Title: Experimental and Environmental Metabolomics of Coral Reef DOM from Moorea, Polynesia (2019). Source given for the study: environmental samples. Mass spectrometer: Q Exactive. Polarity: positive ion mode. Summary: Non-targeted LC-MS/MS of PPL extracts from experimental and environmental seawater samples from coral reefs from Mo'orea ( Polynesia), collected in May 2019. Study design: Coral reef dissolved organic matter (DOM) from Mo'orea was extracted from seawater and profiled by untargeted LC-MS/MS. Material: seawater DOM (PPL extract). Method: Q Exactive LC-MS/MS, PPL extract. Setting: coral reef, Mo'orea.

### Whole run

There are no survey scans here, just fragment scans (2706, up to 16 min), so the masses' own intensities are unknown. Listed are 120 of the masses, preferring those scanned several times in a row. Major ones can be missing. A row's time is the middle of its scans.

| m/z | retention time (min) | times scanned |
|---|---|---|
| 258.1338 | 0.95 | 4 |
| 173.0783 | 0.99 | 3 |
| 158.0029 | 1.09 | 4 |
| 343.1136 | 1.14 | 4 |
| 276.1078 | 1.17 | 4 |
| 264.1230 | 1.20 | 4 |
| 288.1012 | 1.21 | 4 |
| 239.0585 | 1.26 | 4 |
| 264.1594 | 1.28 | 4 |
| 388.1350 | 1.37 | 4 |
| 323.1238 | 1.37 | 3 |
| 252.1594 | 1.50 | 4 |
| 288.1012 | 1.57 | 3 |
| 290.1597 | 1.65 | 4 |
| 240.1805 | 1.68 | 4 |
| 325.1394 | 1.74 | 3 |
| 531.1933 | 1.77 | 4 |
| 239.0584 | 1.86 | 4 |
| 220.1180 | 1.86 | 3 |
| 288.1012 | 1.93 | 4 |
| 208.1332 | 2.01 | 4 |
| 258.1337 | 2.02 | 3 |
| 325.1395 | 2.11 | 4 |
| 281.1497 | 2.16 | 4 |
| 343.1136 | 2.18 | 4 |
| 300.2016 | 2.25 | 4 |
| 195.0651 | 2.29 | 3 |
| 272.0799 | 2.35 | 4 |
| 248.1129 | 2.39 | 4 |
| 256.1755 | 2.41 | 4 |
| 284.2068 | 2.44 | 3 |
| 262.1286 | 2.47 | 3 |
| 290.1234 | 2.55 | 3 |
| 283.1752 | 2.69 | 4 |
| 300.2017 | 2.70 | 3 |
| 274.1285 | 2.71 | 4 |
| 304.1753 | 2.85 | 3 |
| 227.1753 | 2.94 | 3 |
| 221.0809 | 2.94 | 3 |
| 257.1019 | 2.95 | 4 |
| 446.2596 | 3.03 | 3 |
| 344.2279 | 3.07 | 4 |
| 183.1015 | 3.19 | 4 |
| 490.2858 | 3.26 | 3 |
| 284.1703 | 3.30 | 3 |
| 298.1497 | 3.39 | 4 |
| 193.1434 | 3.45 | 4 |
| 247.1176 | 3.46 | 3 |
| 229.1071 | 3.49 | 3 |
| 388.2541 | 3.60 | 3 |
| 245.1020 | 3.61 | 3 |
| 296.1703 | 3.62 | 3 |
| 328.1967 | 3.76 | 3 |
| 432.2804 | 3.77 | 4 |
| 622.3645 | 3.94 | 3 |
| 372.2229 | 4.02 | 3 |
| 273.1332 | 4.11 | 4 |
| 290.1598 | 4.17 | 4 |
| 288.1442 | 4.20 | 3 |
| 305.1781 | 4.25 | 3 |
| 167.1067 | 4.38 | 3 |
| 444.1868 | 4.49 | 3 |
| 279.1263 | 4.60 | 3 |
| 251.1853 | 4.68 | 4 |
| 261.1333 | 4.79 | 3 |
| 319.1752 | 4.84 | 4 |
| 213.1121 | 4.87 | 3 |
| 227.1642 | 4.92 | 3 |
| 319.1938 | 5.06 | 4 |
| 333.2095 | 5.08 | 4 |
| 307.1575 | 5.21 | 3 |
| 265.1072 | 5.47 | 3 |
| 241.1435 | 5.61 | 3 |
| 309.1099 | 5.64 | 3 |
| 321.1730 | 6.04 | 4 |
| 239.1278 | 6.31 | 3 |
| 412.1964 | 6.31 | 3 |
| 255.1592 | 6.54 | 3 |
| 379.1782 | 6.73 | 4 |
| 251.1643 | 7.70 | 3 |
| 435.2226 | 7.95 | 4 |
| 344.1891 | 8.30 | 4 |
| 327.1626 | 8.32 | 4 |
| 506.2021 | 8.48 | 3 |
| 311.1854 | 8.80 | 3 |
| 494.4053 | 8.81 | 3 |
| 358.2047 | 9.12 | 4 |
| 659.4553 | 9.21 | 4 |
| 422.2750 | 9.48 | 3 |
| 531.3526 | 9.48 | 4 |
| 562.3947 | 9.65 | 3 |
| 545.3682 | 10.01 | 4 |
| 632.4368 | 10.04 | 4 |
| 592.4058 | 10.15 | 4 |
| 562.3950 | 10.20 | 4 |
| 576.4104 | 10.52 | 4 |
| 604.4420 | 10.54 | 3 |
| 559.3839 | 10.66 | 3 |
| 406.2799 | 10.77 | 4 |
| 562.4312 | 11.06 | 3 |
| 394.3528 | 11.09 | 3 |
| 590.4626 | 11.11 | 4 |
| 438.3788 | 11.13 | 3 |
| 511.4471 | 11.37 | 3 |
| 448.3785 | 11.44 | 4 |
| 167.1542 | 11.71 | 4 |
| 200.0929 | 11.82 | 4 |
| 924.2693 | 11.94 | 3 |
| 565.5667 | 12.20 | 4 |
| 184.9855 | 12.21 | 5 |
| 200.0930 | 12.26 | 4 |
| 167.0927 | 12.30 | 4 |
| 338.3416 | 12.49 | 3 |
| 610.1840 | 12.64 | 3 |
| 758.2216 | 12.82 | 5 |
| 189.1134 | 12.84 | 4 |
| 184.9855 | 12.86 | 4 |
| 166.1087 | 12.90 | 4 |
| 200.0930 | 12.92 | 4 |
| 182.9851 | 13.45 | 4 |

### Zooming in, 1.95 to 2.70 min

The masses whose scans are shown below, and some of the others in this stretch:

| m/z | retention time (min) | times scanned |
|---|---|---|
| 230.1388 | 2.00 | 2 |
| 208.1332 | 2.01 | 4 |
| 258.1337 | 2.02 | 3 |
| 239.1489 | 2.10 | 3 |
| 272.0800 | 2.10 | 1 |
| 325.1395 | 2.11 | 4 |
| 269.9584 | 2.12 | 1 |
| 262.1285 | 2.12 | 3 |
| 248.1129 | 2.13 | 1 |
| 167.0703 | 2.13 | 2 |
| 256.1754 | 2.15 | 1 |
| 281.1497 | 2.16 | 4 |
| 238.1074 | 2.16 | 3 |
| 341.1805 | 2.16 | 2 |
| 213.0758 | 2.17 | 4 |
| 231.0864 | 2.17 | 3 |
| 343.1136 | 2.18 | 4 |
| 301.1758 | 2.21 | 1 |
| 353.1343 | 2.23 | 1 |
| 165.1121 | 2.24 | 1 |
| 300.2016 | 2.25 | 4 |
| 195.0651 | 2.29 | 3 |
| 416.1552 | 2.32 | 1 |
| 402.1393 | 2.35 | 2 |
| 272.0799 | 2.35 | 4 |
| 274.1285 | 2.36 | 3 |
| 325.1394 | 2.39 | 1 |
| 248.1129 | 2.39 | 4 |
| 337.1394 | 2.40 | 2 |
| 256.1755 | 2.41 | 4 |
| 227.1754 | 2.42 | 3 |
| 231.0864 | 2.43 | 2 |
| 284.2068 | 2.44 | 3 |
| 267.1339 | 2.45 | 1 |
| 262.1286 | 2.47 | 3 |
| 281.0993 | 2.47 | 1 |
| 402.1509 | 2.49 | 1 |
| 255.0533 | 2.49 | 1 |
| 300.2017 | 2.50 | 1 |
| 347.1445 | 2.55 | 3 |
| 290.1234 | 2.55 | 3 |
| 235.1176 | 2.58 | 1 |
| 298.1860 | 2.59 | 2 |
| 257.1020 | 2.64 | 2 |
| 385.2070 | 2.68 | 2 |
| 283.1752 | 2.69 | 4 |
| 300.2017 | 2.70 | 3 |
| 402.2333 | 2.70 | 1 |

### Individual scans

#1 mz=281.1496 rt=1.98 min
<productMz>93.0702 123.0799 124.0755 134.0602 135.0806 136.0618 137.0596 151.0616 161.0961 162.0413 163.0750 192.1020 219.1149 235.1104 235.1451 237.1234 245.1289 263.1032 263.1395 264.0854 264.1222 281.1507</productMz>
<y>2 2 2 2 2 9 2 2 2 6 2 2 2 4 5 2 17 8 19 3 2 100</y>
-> The ion is C14H21N2O4+. This scan alone may not settle the call. Estimated probability 0.97.
Chance of each structure for C14H20N2O4 [M+H]+: 0.23 2-(5-aminopentanoylamino)-3-(4-hydroxyphenyl)propanoic acid, NCCCCC(=O)NC(Cc1ccc(O)cc1)C(=O)O | 0.77 not listed
Annotated peaks: 281.1507 C14H21N2O4+ precursor | 264.1222 C14H18NO4+ (loss of NH3) | 263.1395 C14H19N2O3+ (loss of H2O) | 245.1289 C14H17N2O2+ (loss of 2 H2O) | 237.1234 C12H17N2O3+ (loss of C2H4O) | 235.1451 C13H19N2O2+ (loss of CH2O2) | 192.1020 C11H14NO2+ (loss of C3H7NO2) | 163.0750 C10H11O2+ | 161.0961 C11H13O+ | 137.0596 C8H9O2+ | 135.0806 C9H11O+ | 134.0602 C8H8NO+ | 124.0755 C7H10NO+ | 123.0799 C8H11O+ | 93.0702 C7H9+

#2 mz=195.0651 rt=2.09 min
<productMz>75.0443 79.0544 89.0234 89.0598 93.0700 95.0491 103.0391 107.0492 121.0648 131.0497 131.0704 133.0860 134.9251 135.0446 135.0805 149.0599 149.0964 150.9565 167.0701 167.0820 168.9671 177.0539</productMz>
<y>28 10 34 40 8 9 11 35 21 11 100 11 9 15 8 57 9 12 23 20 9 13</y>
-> The ion is C10H11O4+. Estimated probability 0.99.
Annotated peaks: 177.0539 C10H9O3+ (loss of H2O) | 167.0701 C9H11O3+ (loss of CO) | 149.0599 C9H9O2+ (loss of CH2O2) | 135.0446 C8H7O2+ (loss of C2H4O2) | 131.0497 C9H7O+ (loss of CH2O2 + H2O) | 121.0648 C8H9O+ (loss of C2H2O3) | 107.0492 C7H7O+ (loss of C3H4O3) | 103.0391 C4H7O3+ (loss of C6H4O) | 95.0491 C6H7O+ | 93.0700 C7H9+ | 89.0234 C3H5O3+ | 79.0544 C6H7+ | 75.0443 C3H7O2+

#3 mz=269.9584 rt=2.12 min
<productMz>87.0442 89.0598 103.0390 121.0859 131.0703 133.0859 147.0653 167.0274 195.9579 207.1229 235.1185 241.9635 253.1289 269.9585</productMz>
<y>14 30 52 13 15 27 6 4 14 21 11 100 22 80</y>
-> Precursor loses CO to 241.9635, C2H2O3 to 195.9579.

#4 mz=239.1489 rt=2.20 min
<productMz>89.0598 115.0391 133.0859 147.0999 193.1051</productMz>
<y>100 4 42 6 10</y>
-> [M+H]+ of C10H22O6, probably pentaethylene glycol, OCCOCCOCCOCCOCCO. Estimated probability 0.83.
Chance of each structure for C10H22O6 [M+H]+: 0.83 pentaethylene glycol, OCCOCCOCCOCCOCCO | 0.17 not listed
Annotated peaks: 133.0859 C6H13O3+ (piece *CCOCCOCCO) | 115.0391 C5H7O3+ | 89.0598 C4H9O2+ (piece *CCOCCO)

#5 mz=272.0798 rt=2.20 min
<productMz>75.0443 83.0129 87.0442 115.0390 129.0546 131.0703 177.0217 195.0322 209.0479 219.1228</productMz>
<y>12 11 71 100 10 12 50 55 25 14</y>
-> C8H18NO7S+; most likely C8H14O7S as [M+NH4]+. No structure assigned. Estimated probability 0.78.
Annotated peaks: 209.0479 C7H13O5S+ (loss of CH5NO2) | 195.0322 C6H11O5S+ (loss of C2H7NO2) | 177.0217 C6H9O4S+ | 131.0703 C6H11O3+ | 129.0546 C6H9O3+ | 115.0390 C5H7O3+ | 87.0442 C4H7O2+ | 83.0129 C4H3O2+ | 75.0443 C3H7O2+

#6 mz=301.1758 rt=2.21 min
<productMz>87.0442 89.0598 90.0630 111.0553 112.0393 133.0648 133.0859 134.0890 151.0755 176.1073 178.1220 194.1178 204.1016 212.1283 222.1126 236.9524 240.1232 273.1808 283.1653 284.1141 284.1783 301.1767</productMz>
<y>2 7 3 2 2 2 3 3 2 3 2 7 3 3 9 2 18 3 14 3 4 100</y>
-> Formula only (level 4): C14H24N2O5, [M+H]+.
Annotated peaks: 301.1767 C14H25N2O5+ precursor | 283.1653 C14H23N2O4+ (loss of H2O) | 273.1808 C13H25N2O4+ (loss of CO) | 240.1232 C12H18NO4+ (loss of C2H7NO) | 222.1126 C12H16NO3+ | 212.1283 C11H18NO3+ (loss of C3H7NO2) | 204.1016 C12H14NO2+ | 194.1178 C11H16NO2+ | 178.1220 C11H16NO+ | 176.1073 C11H14NO+ | 151.0755 C9H11O2+ | 133.0859 C6H13O3+ | 133.0648 C9H9O+ | 112.0393 C5H6NO2+ | 111.0553 C5H7N2O+ | 89.0598 C4H9O2+ | 87.0442 C4H7O2+

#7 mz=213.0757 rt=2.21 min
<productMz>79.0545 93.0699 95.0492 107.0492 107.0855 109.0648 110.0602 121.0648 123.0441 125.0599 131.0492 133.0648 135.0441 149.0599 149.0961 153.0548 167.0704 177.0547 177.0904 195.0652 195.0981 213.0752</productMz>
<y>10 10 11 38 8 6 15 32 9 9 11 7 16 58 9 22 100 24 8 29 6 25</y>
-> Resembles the [M+H]+ spectrum of Hydroxyphenyllactic acid (O=C(O)C(O)Cc1ccc(O)cc1, m/z 183.0652); the precursor differs by +CH2O. So [M+H]+ of C10H12O5. Treat the relationship as a lead only.
Annotated peaks: 213.0752 C10H13O5+ precursor | 195.0652 C10H11O4+ (loss of H2O) | 177.0547 C10H9O3+ (loss of 2 H2O) | 167.0704 C9H11O3+ (loss of CH2O2) | 153.0548 C8H9O3+ (loss of C2H4O2) | 149.0599 C9H9O2+ (loss of CH2O2 + H2O) | 135.0441 C8H7O2+ (loss of C2H6O3) | 125.0599 C7H9O2+ (loss of C3H4O3) | 123.0441 C7H7O2+ (loss of C3H6O3) | 121.0648 C8H9O+ (loss of C2H4O4) | 109.0648 C7H9O+ | 107.0492 C7H7O+ | 95.0492 C6H7O+ | 93.0699 C7H9+ | 79.0545 C6H7+

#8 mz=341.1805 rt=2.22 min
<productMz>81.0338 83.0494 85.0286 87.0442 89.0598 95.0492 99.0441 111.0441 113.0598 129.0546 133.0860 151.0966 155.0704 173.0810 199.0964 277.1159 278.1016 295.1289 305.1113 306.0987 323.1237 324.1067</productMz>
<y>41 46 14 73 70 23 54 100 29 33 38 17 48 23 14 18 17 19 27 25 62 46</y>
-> Small ions: 151.0966 C6H15O4+, 133.0860 C6H13O3+, 129.0546 C6H9O3+, 113.0598 C6H9O2+, 111.0441 C6H7O2+, 99.0441 C5H7O2+, 95.0492 C6H7O+, 89.0598 C4H9O2+, 87.0442 C4H7O2+, 85.0286 C4H5O2+, 83.0494 C5H7O+, 81.0338 C5H5O+. Possible markers: 133.0860 (polyethylene glycol unit), 89.0598 (polyethylene glycol unit). Ranked ion formulas (unconfirmed): C14H29O9+, score 0.50.

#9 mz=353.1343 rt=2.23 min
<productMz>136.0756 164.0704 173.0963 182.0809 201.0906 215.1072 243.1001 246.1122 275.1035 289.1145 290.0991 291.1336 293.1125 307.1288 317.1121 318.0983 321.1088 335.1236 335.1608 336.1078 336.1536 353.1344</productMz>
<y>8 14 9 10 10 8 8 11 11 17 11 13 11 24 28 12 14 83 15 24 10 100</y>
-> Ion formula probably C16H21N2O7+. Estimated probability 0.60.
Annotated peaks: 353.1344 C16H21N2O7+ precursor | 336.1078 C16H18NO7+ (loss of NH3) | 335.1236 C16H19N2O6+ (loss of H2O) | 321.1088 C15H17N2O6+ (loss of CH4O) | 318.0983 C16H16NO6+ (loss of H2O + NH3) | 307.1288 C15H19N2O5+ (loss of CH2O2) | 293.1125 C14H17N2O5+ (loss of C2H4O2) | 291.1336 C15H19N2O4+ (loss of CH2O3) | 275.1035 C14H15N2O4+ (loss of C2H6O3) | 246.1122 C14H16NO3+ | 215.1072 C14H15O2+ | 201.0906 C13H13O2+ | 182.0809 C9H12NO3+ | 173.0963 C12H13O+ | 164.0704 C9H10NO2+ | 136.0756 C8H10NO+

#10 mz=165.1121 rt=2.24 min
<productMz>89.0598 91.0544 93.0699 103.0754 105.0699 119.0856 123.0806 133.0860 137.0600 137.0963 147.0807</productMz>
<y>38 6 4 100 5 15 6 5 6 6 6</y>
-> [M+H]+ of C7H16O4; a weak lead is Triethylene glycol monomethyl ether, COCCOCCOCCO or something close to it. Estimated probability 0.51.
Chance of each structure for C7H16O4 [M+H]+: 0.10 Triethylene glycol monomethyl ether, COCCOCCOCCO | 0.90 not listed
Annotated peaks: 133.0860 C6H13O3+ (loss of CH4O) | 103.0754 C5H11O2+ (loss of C2H6O2) | 93.0699 C7H9+ | 89.0598 C4H9O2+ (loss of C3H8O2)

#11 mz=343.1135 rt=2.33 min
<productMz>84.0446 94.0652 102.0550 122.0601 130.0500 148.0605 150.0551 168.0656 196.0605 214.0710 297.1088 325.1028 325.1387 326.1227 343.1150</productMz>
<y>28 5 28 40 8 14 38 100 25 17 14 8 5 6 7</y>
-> C14H19N2O8+; most likely C14H18N2O8 as [M+H]+. No structure assigned. Estimated probability 0.86.
Annotated peaks: 343.1150 C14H19N2O8+ precursor | 325.1028 C14H17N2O7+ (loss of H2O) | 297.1088 C13H17N2O6+ (loss of CH2O2) | 214.0710 C9H12NO5+ | 196.0605 C9H10NO4+ | 168.0656 C8H10NO3+ | 150.0551 C8H8NO2+ | 148.0605 C5H10NO4+ | 130.0500 C5H8NO3+ | 122.0601 C7H8NO+ | 102.0550 C4H8NO2+ | 94.0652 C6H8N+ | 84.0446 C4H6NO+

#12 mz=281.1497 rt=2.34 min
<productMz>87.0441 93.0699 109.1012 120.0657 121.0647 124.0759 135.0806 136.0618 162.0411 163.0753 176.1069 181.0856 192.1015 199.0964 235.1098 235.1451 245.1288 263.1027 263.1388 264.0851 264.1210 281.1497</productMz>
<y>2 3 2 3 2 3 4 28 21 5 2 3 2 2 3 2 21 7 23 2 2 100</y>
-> Ion formula probably C14H21N2O4+. Estimated probability 0.57.
Annotated peaks: 281.1497 C14H21N2O4+ precursor | 263.1388 C14H19N2O3+ (loss of H2O) | 245.1288 C14H17N2O2+ (loss of 2 H2O) | 235.1451 C13H19N2O2+ (loss of CH2O2) | 199.0964 C10H15O4+ (loss of C4H6N2) | 192.1015 C11H14NO2+ (loss of C3H7NO2) | 181.0856 C10H13O3+ | 176.1069 C11H14NO+ | 163.0753 C10H11O2+ | 135.0806 C9H11O+ | 124.0759 C7H10NO+ | 121.0647 C8H9O+ | 120.0657 C4H10NO3+ | 109.1012 C8H13+ | 93.0699 C7H9+ | 87.0441 C4H7O2+

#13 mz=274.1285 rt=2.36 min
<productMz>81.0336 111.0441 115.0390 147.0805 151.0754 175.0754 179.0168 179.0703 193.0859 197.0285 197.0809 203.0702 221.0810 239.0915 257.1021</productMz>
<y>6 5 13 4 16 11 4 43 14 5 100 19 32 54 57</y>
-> The ion is C12H20NO6+. Estimated probability 1.00.
Annotated peaks: 257.1021 C12H17O6+ (loss of NH3) | 239.0915 C12H15O5+ (loss of H2O + NH3) | 221.0810 C12H13O4+ (loss of 2 H2O + NH3) | 203.0702 C12H11O3+ | 197.0809 C10H13O4+ (loss of C2H7NO2) | 193.0859 C11H13O3+ | 179.0703 C10H11O3+ | 175.0754 C11H11O2+ | 151.0754 C9H11O2+ | 147.0805 C10H11O+ | 115.0390 C5H7O3+ | 111.0441 C6H7O2+ | 81.0336 C5H5O+

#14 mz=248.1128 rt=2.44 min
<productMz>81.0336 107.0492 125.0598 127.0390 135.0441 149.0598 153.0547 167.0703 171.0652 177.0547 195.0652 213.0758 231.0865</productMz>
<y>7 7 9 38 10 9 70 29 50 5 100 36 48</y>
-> C10H18NO6+; most likely C10H14O6 as [M+NH4]+. No structure assigned. Estimated probability 1.00.
Annotated peaks: 231.0865 C10H15O6+ (loss of NH3) | 213.0758 C10H13O5+ (loss of H2O + NH3) | 195.0652 C10H11O4+ (loss of 2 H2O + NH3) | 177.0547 C10H9O3+ | 171.0652 C8H11O4+ (loss of C2H7NO2) | 167.0703 C9H11O3+ | 153.0547 C8H9O3+ | 149.0598 C9H9O2+ | 135.0441 C8H7O2+ | 127.0390 C6H7O3+ | 125.0598 C7H9O2+ | 107.0492 C7H7O+ | 81.0336 C5H5O+

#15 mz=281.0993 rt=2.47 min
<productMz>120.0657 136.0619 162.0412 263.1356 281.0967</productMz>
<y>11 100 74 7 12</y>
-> Tentatively 3-hydroxy-2-(7H-purin-6-ylcarbamoylamino)butanoic acid, CC(O)C(NC(=O)Nc1ncnc2nc[nH]c12)C(=O)O (C10H12N6O4, [M+H]+). Estimated probability 0.66.
Chance of each structure for C10H12N6O4 [M+H]+: 0.66 3-hydroxy-2-(7H-purin-6-ylcarbamoylamino)butanoic acid, CC(O)C(NC(=O)Nc1ncnc2nc[nH]c12)C(=O)O | 0.34 not listed
Annotated peaks: 281.0967 C10H13N6O4+ precursor | 162.0412 C6H4N5O+ | 136.0619 C5H6N5+ | 120.0657 C4H10NO3+

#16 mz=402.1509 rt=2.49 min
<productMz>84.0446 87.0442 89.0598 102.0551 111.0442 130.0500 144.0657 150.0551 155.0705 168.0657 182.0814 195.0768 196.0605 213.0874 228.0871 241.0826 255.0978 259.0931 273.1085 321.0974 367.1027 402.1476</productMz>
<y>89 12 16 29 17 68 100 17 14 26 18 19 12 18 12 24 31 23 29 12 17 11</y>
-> The ion is C16H24N3O9+. This scan alone may not settle the call. Estimated probability 0.95.
Annotated peaks: 402.1476 C16H24N3O9+ precursor | 273.1085 C11H17N2O6+ | 259.0931 C10H15N2O6+ | 255.0978 C11H15N2O5+ | 241.0826 C10H13N2O5+ | 228.0871 C10H14NO5+ | 213.0874 C9H13N2O4+ | 196.0605 C9H10NO4+ | 195.0768 C9H11N2O3+ | 182.0814 C9H12NO3+ | 168.0657 C8H10NO3+ | 155.0705 C8H11O3+ | 150.0551 C8H8NO2+ | 144.0657 C6H10NO3+ | 130.0500 C5H8NO3+ | 111.0442 C6H7O2+ | 102.0551 C4H8NO2+ | 89.0598 C4H9O2+ | 87.0442 C4H7O2+ | 84.0446 C4H6NO+

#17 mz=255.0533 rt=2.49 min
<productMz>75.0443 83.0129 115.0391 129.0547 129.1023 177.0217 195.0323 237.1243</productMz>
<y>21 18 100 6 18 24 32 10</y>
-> Precursor loses C2H4O2 to 195.0323. Ranked ion formulas (unconfirmed): C8H15O7S+, score 0.52; C10H12N2O4P+, score 0.17. If right, neutral C8H14O7S, [M+H]+. Assuming C8H15O7S+: assigned ions: 195.0323 C6H11O5S+, 177.0217 C6H9O4S+, 129.0547 C6H9O3+, 115.0391 C5H7O3+, 83.0129 C4H3O2+, 75.0443 C3H7O2+.

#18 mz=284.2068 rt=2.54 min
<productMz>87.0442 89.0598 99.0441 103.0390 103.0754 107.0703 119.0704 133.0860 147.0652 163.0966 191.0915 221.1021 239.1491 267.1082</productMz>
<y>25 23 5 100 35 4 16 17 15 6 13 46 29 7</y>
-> Ion formula probably C12H30NO6+. Estimated probability 0.59.
Annotated peaks: 239.1491 C10H23O6+ (loss of C2H7N) | 147.0652 C6H11O4+ | 133.0860 C6H13O3+ | 119.0704 C5H11O3+ | 107.0703 C4H11O3+ | 103.0754 C5H11O2+ | 103.0390 C4H7O3+ | 99.0441 C5H7O2+ | 89.0598 C4H9O2+ | 87.0442 C4H7O2+

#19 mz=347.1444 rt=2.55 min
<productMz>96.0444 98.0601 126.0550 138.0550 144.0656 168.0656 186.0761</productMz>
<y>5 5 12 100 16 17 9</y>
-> Tentatively (NAM)-A, CC(=O)NC1C(O)OC(CO)C(O)C1OC(C)C(=O)NC(C)C(=O)O (C14H24N2O9, [M+H-H2O]+). Estimated probability 0.51. Class: Organooxygen compounds.
Chance of each structure for C14H24N2O9 [M+H-H2O]+: 0.51 (NAM)-A, CC(=O)NC1C(O)OC(CO)C(O)C1OC(C)C(=O)NC(C)C(=O)O | 0.49 not listed
Annotated peaks: 186.0761 C8H12NO4+ | 168.0656 C8H10NO3+ | 144.0656 C6H10NO3+ | 138.0550 C7H8NO2+ | 126.0550 C6H8NO2+ | 98.0601 C5H8NO+ | 96.0444 C5H6NO+

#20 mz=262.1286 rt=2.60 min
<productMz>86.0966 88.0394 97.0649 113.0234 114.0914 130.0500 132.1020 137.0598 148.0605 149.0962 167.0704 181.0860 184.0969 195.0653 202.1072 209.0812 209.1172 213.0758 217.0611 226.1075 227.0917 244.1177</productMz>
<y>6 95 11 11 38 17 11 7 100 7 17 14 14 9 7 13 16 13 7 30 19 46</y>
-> C11H20NO6+; most likely C11H19NO6 as [M+H]+. No structure assigned. Estimated probability 0.96.
Annotated peaks: 244.1177 C11H18NO5+ (loss of H2O) | 227.0917 C11H15O5+ (loss of H2O + NH3) | 226.1075 C11H16NO4+ (loss of 2 H2O) | 213.0758 C10H13O5+ | 209.0812 C11H13O4+ (loss of 2 H2O + NH3) | 202.1072 C9H16NO4+ (loss of C2H4O2) | 195.0653 C10H11O4+ | 184.0969 C9H14NO3+ (loss of C2H6O3) | 181.0860 C10H13O3+ | 167.0704 C9H11O3+ | 149.0962 C10H13O+ | 148.0605 C5H10NO4+ | 137.0598 C8H9O2+ | 132.1020 C6H14NO2+ | 130.0500 C5H8NO3+ | 114.0914 C6H12NO+ | 113.0234 C5H5O3+ | 97.0649 C6H9O+ | 88.0394 C3H6NO2+ | 86.0966 C5H12N+

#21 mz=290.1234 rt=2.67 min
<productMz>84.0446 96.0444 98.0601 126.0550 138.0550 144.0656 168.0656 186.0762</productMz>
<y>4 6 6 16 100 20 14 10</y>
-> The ion is C12H20NO7+. Estimated probability 1.00. Class: Organooxygen compounds.
Annotated peaks: 186.0762 C8H12NO4+ | 168.0656 C8H10NO3+ | 144.0656 C6H10NO3+ | 138.0550 C7H8NO2+ | 126.0550 C6H8NO2+ | 98.0601 C5H8NO+ | 96.0444 C5H6NO+ | 84.0446 C4H6NO+

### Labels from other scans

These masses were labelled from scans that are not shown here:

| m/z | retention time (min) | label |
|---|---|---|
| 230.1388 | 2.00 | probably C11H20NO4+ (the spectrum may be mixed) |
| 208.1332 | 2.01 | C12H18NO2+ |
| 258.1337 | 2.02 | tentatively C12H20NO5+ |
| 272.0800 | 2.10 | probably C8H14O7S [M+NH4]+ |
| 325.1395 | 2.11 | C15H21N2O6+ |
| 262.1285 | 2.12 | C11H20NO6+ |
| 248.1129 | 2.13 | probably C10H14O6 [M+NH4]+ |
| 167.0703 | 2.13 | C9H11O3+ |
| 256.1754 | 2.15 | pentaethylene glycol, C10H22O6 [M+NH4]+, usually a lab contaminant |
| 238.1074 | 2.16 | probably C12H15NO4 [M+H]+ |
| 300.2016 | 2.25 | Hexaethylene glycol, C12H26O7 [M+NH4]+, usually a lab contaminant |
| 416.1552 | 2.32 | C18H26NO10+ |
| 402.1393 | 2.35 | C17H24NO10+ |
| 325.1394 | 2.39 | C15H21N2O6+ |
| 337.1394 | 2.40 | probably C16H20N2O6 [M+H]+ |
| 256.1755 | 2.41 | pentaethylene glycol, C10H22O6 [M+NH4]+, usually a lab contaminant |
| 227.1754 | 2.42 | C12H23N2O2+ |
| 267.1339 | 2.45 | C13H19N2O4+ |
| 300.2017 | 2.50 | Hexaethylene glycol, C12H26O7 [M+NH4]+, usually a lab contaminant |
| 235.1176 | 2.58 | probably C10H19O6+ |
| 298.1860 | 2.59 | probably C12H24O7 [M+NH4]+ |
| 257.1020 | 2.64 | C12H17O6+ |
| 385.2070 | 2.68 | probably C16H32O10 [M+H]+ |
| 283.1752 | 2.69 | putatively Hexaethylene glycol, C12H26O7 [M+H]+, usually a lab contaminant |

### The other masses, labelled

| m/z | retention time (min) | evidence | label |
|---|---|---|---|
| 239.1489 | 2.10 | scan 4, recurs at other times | likely pentaethylene glycol, C10H22O6 [M+H]+, usually a lab contaminant (perhaps background, or a peak's tail) |
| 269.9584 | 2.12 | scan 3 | unknown |
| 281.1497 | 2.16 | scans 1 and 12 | probably C14H21N2O4+ |
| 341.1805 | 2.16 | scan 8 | unknown |
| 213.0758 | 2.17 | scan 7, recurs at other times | probably C10H12O5 [M+H]+ (perhaps background, or a peak's tail) |
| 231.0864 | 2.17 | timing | probably [M+H]+ of the molecule that gives 248.1129 (C10H14O6) |
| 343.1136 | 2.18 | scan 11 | probably C14H18N2O8 [M+H]+ |
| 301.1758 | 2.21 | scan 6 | probably C14H24N2O5 [M+H]+ |
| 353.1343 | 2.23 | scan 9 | tentatively C16H21N2O7+ |
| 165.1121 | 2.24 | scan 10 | tentatively Triethylene glycol monomethyl ether or an isomer, C7H16O4 [M+H]+, usually a lab contaminant |
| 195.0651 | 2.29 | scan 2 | C10H11O4+ |
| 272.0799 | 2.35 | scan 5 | probably C8H14O7S [M+NH4]+ |
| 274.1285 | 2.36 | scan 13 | C12H20NO6+ |
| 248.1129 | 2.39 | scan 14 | probably C10H14O6 [M+NH4]+ |
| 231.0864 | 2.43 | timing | probably [M+H]+ of the molecule that gives 248.1129 (C10H14O6) |
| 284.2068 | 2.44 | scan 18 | tentatively C12H30NO6+ |
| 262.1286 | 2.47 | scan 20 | probably C11H19NO6 [M+H]+ |
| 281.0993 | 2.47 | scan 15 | tentatively 3-hydroxy-2-(7H-purin-6-ylcarbamoylamino)butanoic acid, C10H12N6O4 [M+H]+ |
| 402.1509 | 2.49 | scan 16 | probably C16H24N3O9+ |
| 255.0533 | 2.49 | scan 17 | unknown |
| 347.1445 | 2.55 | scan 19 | tentatively (NAM)-A, C14H24N2O9 [M+H-H2O]+ |
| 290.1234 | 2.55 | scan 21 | C12H20NO7+ |
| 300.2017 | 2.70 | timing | probably [M+NH4]+ of the molecule that gives 283.1752 (putatively Hexaethylene glycol), usually a lab contaminant |
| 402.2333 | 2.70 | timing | probably [M+NH4]+ of the molecule that gives 385.2070 (C16H32O10) |

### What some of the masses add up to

- At 2.13 min, 2 masses probably come from one molecule, C10H14O6: 248.1129 [M+NH4]+ and 231.0864 [M+H]+.
- At 2.39 min, 2 masses probably come from one molecule, C10H14O6: 248.1129 [M+NH4]+ and 231.0864 [M+H]+.
- At 2.68 min, 2 masses probably come from one molecule, C16H32O10: 385.2070 [M+H]+ and 402.2333 [M+NH4]+.
- At 2.69 min, 2 masses probably come from one molecule, putatively Hexaethylene glycol (C12H26O7), usually a lab contaminant: 283.1752 [M+H]+ and 300.2017 [M+NH4]+.